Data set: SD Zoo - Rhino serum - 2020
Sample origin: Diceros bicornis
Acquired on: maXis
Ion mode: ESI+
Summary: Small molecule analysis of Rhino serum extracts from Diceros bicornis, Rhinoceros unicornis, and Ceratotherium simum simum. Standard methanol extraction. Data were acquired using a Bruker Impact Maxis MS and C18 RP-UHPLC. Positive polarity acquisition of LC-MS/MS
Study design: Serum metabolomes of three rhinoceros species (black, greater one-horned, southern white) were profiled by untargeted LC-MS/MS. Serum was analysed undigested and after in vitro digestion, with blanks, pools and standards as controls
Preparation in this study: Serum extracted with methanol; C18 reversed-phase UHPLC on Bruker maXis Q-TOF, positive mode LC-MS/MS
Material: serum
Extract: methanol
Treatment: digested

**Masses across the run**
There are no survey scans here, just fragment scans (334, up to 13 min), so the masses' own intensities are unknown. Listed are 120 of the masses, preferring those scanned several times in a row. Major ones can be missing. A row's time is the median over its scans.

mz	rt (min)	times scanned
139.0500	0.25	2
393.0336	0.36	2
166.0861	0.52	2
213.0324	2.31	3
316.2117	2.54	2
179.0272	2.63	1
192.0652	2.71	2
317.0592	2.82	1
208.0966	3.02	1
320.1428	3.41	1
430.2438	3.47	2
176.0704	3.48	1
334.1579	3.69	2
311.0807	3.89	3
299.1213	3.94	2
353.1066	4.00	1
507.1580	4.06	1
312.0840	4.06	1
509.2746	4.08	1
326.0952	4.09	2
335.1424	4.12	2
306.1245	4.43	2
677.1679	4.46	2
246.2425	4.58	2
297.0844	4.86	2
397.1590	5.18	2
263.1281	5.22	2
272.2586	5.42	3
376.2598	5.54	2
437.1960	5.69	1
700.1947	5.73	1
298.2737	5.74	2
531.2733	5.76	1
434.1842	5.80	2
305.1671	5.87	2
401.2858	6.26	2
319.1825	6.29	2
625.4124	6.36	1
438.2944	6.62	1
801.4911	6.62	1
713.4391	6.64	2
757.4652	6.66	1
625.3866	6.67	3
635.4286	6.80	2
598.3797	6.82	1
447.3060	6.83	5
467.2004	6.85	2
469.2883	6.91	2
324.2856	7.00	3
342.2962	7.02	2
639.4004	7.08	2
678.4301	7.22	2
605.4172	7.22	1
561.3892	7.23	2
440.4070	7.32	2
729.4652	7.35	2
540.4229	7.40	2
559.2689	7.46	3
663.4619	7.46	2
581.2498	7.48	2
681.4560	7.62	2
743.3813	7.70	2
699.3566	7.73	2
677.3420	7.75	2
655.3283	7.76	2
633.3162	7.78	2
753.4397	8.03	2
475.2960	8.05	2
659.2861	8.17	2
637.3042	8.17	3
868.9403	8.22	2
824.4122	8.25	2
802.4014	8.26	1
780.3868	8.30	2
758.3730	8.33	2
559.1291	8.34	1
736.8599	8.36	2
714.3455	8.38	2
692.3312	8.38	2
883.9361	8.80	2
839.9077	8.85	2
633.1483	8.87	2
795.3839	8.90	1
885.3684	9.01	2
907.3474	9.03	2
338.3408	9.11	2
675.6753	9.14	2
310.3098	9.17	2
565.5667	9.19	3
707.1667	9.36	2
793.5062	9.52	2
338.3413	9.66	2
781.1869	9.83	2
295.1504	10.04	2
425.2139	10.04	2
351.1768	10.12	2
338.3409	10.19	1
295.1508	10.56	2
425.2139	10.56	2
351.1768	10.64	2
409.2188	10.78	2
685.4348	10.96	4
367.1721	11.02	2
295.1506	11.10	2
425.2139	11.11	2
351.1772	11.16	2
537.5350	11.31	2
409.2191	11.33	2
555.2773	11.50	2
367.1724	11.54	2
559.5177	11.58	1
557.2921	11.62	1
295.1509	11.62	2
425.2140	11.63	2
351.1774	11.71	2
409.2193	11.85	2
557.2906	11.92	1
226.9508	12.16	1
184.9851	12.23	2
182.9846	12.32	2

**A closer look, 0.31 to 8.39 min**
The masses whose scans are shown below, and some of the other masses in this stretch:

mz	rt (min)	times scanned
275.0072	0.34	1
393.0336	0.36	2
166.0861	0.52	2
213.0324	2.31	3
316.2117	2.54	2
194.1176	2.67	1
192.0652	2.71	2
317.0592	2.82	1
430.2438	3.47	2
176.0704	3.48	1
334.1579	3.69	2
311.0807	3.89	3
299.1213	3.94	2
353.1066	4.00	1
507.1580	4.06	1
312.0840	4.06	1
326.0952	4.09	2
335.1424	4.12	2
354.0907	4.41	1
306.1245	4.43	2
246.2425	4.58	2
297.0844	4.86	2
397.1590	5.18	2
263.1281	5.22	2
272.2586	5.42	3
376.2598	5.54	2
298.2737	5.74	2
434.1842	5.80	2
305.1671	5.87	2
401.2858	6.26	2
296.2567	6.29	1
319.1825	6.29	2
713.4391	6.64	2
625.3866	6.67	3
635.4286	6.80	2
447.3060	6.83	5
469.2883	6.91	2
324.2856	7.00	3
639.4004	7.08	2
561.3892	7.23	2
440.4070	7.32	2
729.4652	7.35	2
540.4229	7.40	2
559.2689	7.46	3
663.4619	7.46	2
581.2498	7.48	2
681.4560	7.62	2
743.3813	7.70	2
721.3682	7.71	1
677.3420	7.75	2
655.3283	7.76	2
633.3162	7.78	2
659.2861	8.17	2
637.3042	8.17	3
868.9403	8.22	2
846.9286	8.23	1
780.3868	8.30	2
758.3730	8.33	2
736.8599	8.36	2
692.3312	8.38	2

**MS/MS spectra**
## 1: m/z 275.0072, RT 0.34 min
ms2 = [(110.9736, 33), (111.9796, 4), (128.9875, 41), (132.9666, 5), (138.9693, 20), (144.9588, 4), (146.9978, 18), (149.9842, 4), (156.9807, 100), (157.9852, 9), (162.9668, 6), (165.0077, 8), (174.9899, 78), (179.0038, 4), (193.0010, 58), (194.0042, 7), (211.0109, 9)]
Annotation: Likely metal adduct ion. (p = 0.84)

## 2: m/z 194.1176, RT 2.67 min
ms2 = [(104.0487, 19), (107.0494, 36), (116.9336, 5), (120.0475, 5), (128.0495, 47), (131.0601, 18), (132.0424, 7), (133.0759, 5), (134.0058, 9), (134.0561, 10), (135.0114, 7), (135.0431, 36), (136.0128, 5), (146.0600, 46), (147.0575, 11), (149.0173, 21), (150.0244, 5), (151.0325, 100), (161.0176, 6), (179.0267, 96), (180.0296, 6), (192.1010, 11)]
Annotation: Best ion formula, uncertain: C11H16NO2+. Much of the strong signal is not assigned to this ion.

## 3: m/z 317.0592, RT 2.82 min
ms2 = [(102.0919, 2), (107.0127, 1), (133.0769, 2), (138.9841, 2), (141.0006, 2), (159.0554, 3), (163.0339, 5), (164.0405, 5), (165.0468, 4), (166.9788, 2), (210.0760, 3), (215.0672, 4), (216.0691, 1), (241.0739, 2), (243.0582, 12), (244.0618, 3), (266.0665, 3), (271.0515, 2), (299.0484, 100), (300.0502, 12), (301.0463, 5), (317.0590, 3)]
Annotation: Losses from the precursor: H2O to 299.0484, C2H2O3 to 243.0582.

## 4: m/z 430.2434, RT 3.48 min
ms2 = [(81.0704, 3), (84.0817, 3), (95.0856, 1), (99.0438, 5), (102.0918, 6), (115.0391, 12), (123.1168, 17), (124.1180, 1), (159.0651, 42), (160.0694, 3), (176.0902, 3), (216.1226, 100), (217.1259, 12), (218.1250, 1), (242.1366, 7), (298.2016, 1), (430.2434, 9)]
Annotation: [M+H]+ of C21H35NO8, probably COC(=O)CCC(=O)OCCN1C(C)(C)CC(OC(=O)CCC(=O)OC)CC1(C)C. (p = 0.78). Class: Carboxylic acids and derivatives.
Ranked candidates for C21H35NO8 [M+H]+:
  0.78 COC(=O)CCC(=O)OCCN1C(C)(C)CC(OC(=O)CCC(=O)OC)CC1(C)C
  0.22 none of these
Annotated peaks:
  99.0438: C5H7O2+
  102.0918: C5H12NO+
  115.0391: C5H7O3+ (piece *C(=O)CCC(=O)OC)
  123.1168: C9H15+
  159.0651: C7H11O4+ (piece *CCOC(=O)CCC(=O)OC)
  216.1226: C10H18NO4+
  430.2434: C21H36NO8+ (precursor)

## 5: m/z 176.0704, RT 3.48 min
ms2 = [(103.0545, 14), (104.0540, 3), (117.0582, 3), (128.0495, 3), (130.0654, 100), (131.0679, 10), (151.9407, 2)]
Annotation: [M+H]+ of C10H9NO2, probably Indole-3-acetic acid, O=C(O)Cc1c[nH]c2ccccc12. (p = 0.71).
Ranked candidates for C10H9NO2 [M+H]+:
  0.71 Indole-3-acetic acid, O=C(O)Cc1c[nH]c2ccccc12
  0.29 none of these
Annotated peaks:
  103.0545: C8H7+ (loss of C2H3NO2)
  130.0654: C9H8N+ indolylmethyl (quinolinium)

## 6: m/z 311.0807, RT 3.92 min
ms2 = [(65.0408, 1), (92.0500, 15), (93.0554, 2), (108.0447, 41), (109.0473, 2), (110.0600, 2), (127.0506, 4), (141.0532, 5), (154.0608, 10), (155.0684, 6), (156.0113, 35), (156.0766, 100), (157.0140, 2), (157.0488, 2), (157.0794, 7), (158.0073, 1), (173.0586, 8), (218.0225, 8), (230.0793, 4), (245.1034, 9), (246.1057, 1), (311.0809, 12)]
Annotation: [M+H]+ of C12H14N4O4S, probably Sulfadimethoxine, COc1cc(NS(=O)(=O)c2ccc(N)cc2)nc(OC)n1. (p = 0.79).
Ranked candidates for C12H14N4O4S [M+H]+:
  0.79 Sulfadimethoxine, COc1cc(NS(=O)(=O)c2ccc(N)cc2)nc(OC)n1
  0.09 sulphamoprine, COc1cc(OC)nc(NS(=O)(=O)c2ccc(N)cc2)n1
  0.05 Sulfadoxine, COc1ncnc(NS(=O)(=O)c2ccc(N)cc2)c1OC
  0.07 none of these
Annotated peaks:
  92.0500: C6H6N+ (piece *c1ccc(N)cc1)
  108.0447: C6H6NO+
  154.0608: C6H8N3O2+ (piece *Nc1cc(OC)nc(OC)n1)
  156.0113: C6H6NO2S+ (piece *S(=O)(=O)c1ccc(N)cc1)
  156.0766: C6H10N3O2+ (piece *Nc1cc(OC)nc(OC)n1)
  218.0225: C6H8N3O4S+ (piece *S(=O)(=O)Nc1cc(OC)nc(OC)n1)
  245.1034: C12H13N4O2+ (loss of H2O2S)
  311.0809: C12H15N4O4S+ (precursor)

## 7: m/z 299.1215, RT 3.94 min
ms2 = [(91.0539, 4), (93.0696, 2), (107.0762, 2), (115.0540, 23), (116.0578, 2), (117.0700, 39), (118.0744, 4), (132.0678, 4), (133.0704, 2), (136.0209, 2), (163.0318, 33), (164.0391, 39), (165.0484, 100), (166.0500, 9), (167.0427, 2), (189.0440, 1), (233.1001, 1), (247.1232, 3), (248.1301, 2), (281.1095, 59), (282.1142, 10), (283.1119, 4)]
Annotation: Tentatively Cc1ccc2nc(SCC(C)(O)c3ccccc3)[nH]c2c1 (C17H18N2OS, [M+H]+). (p = 0.64).
Ranked candidates for C17H18N2OS [M+H]+:
  0.64 Cc1ccc2nc(SCC(C)(O)c3ccccc3)[nH]c2c1
  0.36 none of these
Annotated peaks:
  115.0540: C9H7+
  117.0700: C9H9+
  163.0318: C8H7N2S+
  165.0484: C8H9N2S+
  281.1095: C17H17N2S+ (loss of H2O)

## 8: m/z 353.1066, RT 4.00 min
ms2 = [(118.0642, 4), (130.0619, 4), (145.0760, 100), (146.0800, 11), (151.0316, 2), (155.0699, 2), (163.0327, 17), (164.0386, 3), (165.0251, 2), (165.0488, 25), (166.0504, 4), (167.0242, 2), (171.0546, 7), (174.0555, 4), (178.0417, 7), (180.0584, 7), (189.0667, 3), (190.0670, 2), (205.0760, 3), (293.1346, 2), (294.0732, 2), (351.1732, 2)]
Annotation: Best ion formula, uncertain: C18H17N4O2S+. (p = 0.73).
Annotated peaks:
  145.0760: C9H9N2+
  163.0327: C8H7N2S+
  165.0488: C8H9N2S+
  171.0546: C10H7N2O+
  174.0555: C10H8NO2+
  180.0584: C8H10N3S+

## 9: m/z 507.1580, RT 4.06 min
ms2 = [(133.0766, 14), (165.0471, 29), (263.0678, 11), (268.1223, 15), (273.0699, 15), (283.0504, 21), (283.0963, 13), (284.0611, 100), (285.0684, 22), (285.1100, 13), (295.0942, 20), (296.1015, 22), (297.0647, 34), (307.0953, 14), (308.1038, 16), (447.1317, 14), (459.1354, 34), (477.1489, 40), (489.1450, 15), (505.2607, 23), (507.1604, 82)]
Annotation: Losses from the precursor: CH2O to 477.1489. Low-mass fragments fit 133.0766 C8H9N2+. Candidate ion formulas, none certain: C19H22F2N10O3P+ 0.50; C20H22ClF2N10O2+ 0.50.

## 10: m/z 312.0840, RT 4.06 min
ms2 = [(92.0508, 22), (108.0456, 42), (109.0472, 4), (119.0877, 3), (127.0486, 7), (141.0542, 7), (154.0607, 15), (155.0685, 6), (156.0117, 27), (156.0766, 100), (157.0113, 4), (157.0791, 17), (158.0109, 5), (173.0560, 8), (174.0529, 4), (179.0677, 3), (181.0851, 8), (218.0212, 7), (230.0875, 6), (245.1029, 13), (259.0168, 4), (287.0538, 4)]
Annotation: Tentatively Sulfadimethoxine, COc1cc(NS(=O)(=O)c2ccc(N)cc2)nc(OC)n1 or a related isomer (C12H14N4O4S, [M+H]+). The selected precursor is its M+1 isotope peak. (p = 0.52)

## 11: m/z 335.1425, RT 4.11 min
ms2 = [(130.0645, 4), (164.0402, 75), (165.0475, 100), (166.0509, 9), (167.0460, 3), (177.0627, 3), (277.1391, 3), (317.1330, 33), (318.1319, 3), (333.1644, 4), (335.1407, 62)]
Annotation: Losses from the precursor: H2O to 317.1330. Candidate ion formulas, none certain: C17H23N2O3S+ 0.52. If right, neutral C17H22N2O3S, [M+H]+. Under C17H23N2O3S+: peaks explained: 317.1330 C17H21N2O2S+, 165.0475 C8H9N2S+.

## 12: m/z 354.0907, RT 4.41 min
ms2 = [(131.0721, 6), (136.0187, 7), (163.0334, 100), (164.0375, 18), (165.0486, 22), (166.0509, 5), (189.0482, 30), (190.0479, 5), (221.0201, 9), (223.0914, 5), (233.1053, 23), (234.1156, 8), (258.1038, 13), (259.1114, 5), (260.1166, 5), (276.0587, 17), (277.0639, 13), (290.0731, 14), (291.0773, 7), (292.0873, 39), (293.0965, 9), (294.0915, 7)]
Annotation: Best ion formula, uncertain: C18H16N3O3S+.

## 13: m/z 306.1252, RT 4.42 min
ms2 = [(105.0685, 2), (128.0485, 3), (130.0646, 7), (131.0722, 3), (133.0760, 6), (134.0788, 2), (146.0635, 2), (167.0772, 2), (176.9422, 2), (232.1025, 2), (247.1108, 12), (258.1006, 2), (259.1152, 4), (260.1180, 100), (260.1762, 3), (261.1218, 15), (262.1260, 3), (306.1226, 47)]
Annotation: Low-mass fragments fit 133.0760 C8H9N2+, 130.0646 C9H8N+.

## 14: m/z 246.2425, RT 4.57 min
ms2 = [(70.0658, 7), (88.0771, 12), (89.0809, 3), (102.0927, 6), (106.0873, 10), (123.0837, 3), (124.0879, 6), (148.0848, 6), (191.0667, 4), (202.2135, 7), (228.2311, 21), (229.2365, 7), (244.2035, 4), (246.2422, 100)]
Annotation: Ion formula C14H32NO2+; adduct and structure open. This scan alone may not settle the call.

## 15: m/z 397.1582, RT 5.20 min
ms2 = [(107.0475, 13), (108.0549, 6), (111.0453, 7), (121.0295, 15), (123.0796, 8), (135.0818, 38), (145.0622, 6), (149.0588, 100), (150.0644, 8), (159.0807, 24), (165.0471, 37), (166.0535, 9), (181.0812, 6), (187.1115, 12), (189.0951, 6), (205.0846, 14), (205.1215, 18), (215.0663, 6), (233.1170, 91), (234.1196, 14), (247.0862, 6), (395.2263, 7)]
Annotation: Best ion formula, uncertain: C22H25N2O3S+. (p = 0.56).
Annotated peaks:
  123.0796: C8H11O+
  149.0588: C9H9O2+
  159.0807: C11H11O+
  165.0471: C8H9N2S+
  166.0535: C5H12NO3S+
  187.1115: C13H15O+
  189.0951: C9H17O2S+
  205.1215: C13H17O2+
  233.1170: C14H17O3+
  247.0862: C16H11N2O+

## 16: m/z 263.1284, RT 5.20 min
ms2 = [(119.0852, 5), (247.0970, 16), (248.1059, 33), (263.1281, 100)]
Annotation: Best ion formula, uncertain: C15H19O4+. This scan alone may not settle the call.

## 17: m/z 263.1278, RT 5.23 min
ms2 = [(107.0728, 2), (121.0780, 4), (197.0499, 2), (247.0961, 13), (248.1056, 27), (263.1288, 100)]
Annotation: Best ion formula, uncertain: C15H19O4+. This scan alone may not settle the call.

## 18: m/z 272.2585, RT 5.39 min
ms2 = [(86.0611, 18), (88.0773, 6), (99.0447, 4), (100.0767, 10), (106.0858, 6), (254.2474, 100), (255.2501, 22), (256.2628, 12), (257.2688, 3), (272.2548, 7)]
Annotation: C16H34NO2+; most likely C16H33NO2 as [M+H]+. No structure assigned. (p = 0.80).
Ranked candidates for C16H33NO2 [M+H]+:
  0.11 CCCCCCCCCCCCN1CCOC(O)C1 (in silico)
  0.89 none of these
Annotated peaks:
  106.0858: C4H12NO2+
  254.2474: C16H32NO+ (loss of H2O)

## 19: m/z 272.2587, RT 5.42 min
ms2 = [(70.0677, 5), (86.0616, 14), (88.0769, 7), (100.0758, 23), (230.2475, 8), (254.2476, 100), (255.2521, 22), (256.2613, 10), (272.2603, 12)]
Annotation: C16H34NO2+; most likely C16H33NO2 as [M+H]+. No structure assigned. (p = 0.80).
Ranked candidates for C16H33NO2 [M+H]+:
  0.11 CCCCCCCCCCCCN1CCOC(O)C1 (in silico)
  0.89 none of these
Annotated peaks:
  100.0758: C5H10NO+
  230.2475: C14H32NO+ (loss of C2H2O)
  254.2476: C16H32NO+ (loss of H2O)
  272.2603: C16H34NO2+ (precursor)

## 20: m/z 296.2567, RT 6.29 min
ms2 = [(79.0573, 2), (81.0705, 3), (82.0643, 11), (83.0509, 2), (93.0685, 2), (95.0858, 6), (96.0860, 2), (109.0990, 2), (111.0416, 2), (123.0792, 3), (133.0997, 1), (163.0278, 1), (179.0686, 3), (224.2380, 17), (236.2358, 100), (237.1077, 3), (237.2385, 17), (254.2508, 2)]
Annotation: Losses from the precursor: C2H4O2 to 236.2358. Low-mass fragments fit 95.0858 C7H11+.

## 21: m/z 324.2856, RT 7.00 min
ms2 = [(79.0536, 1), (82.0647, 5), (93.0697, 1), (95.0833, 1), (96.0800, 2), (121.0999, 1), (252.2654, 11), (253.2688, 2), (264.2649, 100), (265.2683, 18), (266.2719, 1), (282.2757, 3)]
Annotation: Losses from the precursor: C2H4O2 to 264.2649. Low-mass fragments fit 82.0647 C5H8N+.

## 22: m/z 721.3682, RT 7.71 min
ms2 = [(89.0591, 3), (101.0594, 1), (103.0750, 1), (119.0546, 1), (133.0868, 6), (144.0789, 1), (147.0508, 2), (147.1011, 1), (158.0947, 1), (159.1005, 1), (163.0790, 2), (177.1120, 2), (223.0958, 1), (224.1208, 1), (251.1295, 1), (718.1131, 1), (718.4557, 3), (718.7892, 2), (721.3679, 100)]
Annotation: Low-mass fragments fit 103.0750 C5H11O2+, 101.0594 C5H9O2+, 89.0591 C4H9O2+.

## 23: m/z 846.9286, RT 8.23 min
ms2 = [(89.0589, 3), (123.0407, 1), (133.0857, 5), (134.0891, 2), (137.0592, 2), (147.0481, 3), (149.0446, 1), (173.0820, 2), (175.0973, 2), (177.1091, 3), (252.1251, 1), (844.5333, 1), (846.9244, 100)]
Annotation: Low-mass fragments fit 173.0820 C9H9N4+, 149.0446 C5H9O5+, 133.0857 C6H13O3+.

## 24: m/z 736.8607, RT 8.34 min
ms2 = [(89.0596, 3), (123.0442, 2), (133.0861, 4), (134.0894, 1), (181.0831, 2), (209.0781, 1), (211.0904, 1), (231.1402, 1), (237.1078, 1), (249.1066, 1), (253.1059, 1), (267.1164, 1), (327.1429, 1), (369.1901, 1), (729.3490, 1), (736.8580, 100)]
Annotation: Low-mass fragments fit 133.0861 C6H13O3+, 123.0442 C7H7O2+, 89.0596 C4H9O2+.

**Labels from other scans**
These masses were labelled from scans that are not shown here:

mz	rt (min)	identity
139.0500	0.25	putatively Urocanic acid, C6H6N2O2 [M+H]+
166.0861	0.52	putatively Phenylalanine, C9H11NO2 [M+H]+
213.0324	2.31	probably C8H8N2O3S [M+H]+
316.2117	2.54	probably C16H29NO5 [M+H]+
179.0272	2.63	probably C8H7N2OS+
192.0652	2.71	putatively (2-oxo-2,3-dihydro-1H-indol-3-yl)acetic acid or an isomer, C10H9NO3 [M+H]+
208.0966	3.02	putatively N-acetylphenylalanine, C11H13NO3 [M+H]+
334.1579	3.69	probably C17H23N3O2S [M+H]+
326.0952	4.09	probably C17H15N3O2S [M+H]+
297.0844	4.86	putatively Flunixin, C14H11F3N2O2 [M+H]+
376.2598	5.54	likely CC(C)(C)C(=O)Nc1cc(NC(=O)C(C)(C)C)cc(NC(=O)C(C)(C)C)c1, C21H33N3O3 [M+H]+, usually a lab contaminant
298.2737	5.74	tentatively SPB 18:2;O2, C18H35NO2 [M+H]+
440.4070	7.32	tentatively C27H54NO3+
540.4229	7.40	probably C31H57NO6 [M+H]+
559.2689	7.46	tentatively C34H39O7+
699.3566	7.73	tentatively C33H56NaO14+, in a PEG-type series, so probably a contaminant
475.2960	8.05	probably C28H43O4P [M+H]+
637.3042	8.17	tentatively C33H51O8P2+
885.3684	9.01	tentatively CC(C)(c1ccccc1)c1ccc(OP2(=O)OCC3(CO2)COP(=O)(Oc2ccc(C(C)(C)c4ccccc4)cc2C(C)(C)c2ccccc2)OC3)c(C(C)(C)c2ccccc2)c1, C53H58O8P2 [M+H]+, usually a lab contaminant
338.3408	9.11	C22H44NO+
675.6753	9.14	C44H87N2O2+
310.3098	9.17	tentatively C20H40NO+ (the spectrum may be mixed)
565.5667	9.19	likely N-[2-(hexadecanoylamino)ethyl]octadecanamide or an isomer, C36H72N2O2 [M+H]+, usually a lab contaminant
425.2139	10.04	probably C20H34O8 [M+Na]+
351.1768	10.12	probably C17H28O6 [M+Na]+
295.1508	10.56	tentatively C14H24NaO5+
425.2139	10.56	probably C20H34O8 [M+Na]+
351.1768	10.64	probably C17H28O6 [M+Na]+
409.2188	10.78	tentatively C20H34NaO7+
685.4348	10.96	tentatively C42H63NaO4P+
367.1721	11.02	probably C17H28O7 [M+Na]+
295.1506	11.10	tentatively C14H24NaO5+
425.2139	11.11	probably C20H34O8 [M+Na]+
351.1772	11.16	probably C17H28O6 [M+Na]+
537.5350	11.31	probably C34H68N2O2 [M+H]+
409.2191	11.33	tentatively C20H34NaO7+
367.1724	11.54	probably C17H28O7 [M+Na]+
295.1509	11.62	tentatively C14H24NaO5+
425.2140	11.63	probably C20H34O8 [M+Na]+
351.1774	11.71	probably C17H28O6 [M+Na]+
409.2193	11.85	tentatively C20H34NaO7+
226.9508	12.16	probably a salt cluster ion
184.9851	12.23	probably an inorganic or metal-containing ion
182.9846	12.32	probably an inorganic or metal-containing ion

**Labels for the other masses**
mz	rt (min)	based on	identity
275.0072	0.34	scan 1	probably a metal adduct ion
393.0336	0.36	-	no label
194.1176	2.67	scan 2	tentatively C11H16NO2+ (the spectrum may be mixed)
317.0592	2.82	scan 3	no label
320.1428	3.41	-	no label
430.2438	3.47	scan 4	likely COC(=O)CCC(=O)OCCN1C(C)(C)CC(OC(=O)CCC(=O)OC)CC1(C)C, C21H35NO8 [M+H]+, usually a lab contaminant
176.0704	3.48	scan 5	likely Indole-3-acetic acid, C10H9NO2 [M+H]+
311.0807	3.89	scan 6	likely Sulfadimethoxine, C12H14N4O4S [M+H]+, often an added standard
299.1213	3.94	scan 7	tentatively Cc1ccc2nc(SCC(C)(O)c3ccccc3)[nH]c2c1, C17H18N2OS [M+H]+
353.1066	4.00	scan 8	tentatively C18H17N4O2S+
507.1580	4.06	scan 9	no label
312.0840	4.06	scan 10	perhaps an isotope peak of C12H15N4O4S+
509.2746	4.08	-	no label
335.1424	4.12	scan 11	no label
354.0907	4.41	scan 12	tentatively C18H16N3O3S+
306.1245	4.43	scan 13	no label
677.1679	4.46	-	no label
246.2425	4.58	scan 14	probably C14H32NO2+
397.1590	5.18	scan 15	tentatively C22H25N2O3S+
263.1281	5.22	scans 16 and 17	tentatively C15H19O4+
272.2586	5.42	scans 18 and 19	probably C16H33NO2 [M+H]+
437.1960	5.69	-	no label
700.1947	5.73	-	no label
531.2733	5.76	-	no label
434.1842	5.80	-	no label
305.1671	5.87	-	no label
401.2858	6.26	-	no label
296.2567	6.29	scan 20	no label
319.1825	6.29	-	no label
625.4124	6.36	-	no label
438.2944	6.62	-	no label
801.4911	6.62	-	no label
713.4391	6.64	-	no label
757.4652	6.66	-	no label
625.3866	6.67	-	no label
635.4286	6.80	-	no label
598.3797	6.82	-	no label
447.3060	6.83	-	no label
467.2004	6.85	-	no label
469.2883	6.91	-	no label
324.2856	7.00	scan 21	no label
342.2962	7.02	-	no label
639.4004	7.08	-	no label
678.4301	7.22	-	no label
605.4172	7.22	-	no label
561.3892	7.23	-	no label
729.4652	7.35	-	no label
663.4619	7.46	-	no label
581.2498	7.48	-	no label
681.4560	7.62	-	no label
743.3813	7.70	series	likely an ethoxylated polymer, in a series with steps of C2H4O
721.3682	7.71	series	likely an ethoxylated polymer, in a series with steps of C2H4O
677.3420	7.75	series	likely an ethoxylated polymer, in a series with steps of C2H4O
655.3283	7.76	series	likely an ethoxylated polymer, in a series with steps of C2H4O
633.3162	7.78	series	likely an ethoxylated polymer, in a series with steps of C2H4O
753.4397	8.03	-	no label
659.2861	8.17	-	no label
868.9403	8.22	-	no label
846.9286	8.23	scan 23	no label
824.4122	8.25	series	likely an ethoxylated polymer, in a series with steps of C2H4O
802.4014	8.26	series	likely an ethoxylated polymer, in a series with steps of C2H4O
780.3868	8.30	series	likely an ethoxylated polymer, in a series with steps of C2H4O
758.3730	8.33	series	likely an ethoxylated polymer, in a series with steps of C2H4O
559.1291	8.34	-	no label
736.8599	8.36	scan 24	no label
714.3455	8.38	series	likely an ethoxylated polymer, in a series with steps of C2H4O
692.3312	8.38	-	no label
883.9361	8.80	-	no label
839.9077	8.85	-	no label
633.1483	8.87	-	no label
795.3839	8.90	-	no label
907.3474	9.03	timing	probably [M+Na]+ of the molecule that gives 885.3684 (C53H58O8P2), usually a lab contaminant
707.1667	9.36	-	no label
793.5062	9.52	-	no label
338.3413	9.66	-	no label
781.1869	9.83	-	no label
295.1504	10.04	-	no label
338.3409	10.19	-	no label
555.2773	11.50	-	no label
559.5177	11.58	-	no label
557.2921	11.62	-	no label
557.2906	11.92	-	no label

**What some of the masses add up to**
- At 9.01 min, 2 masses probably come from one molecule, tentatively CC(C)(c1ccccc1)c1ccc(OP2(=O)OCC3(CO2)COP(=O)(Oc2ccc(C(C)(C)c4ccccc4)cc2C(C)(C)c2ccccc2)OC3)c(C(C)(C)c2ccccc2)c1 (C53H58O8P2), usually a lab contaminant: 885.3684 [M+H]+ and 907.3474 [M+Na]+.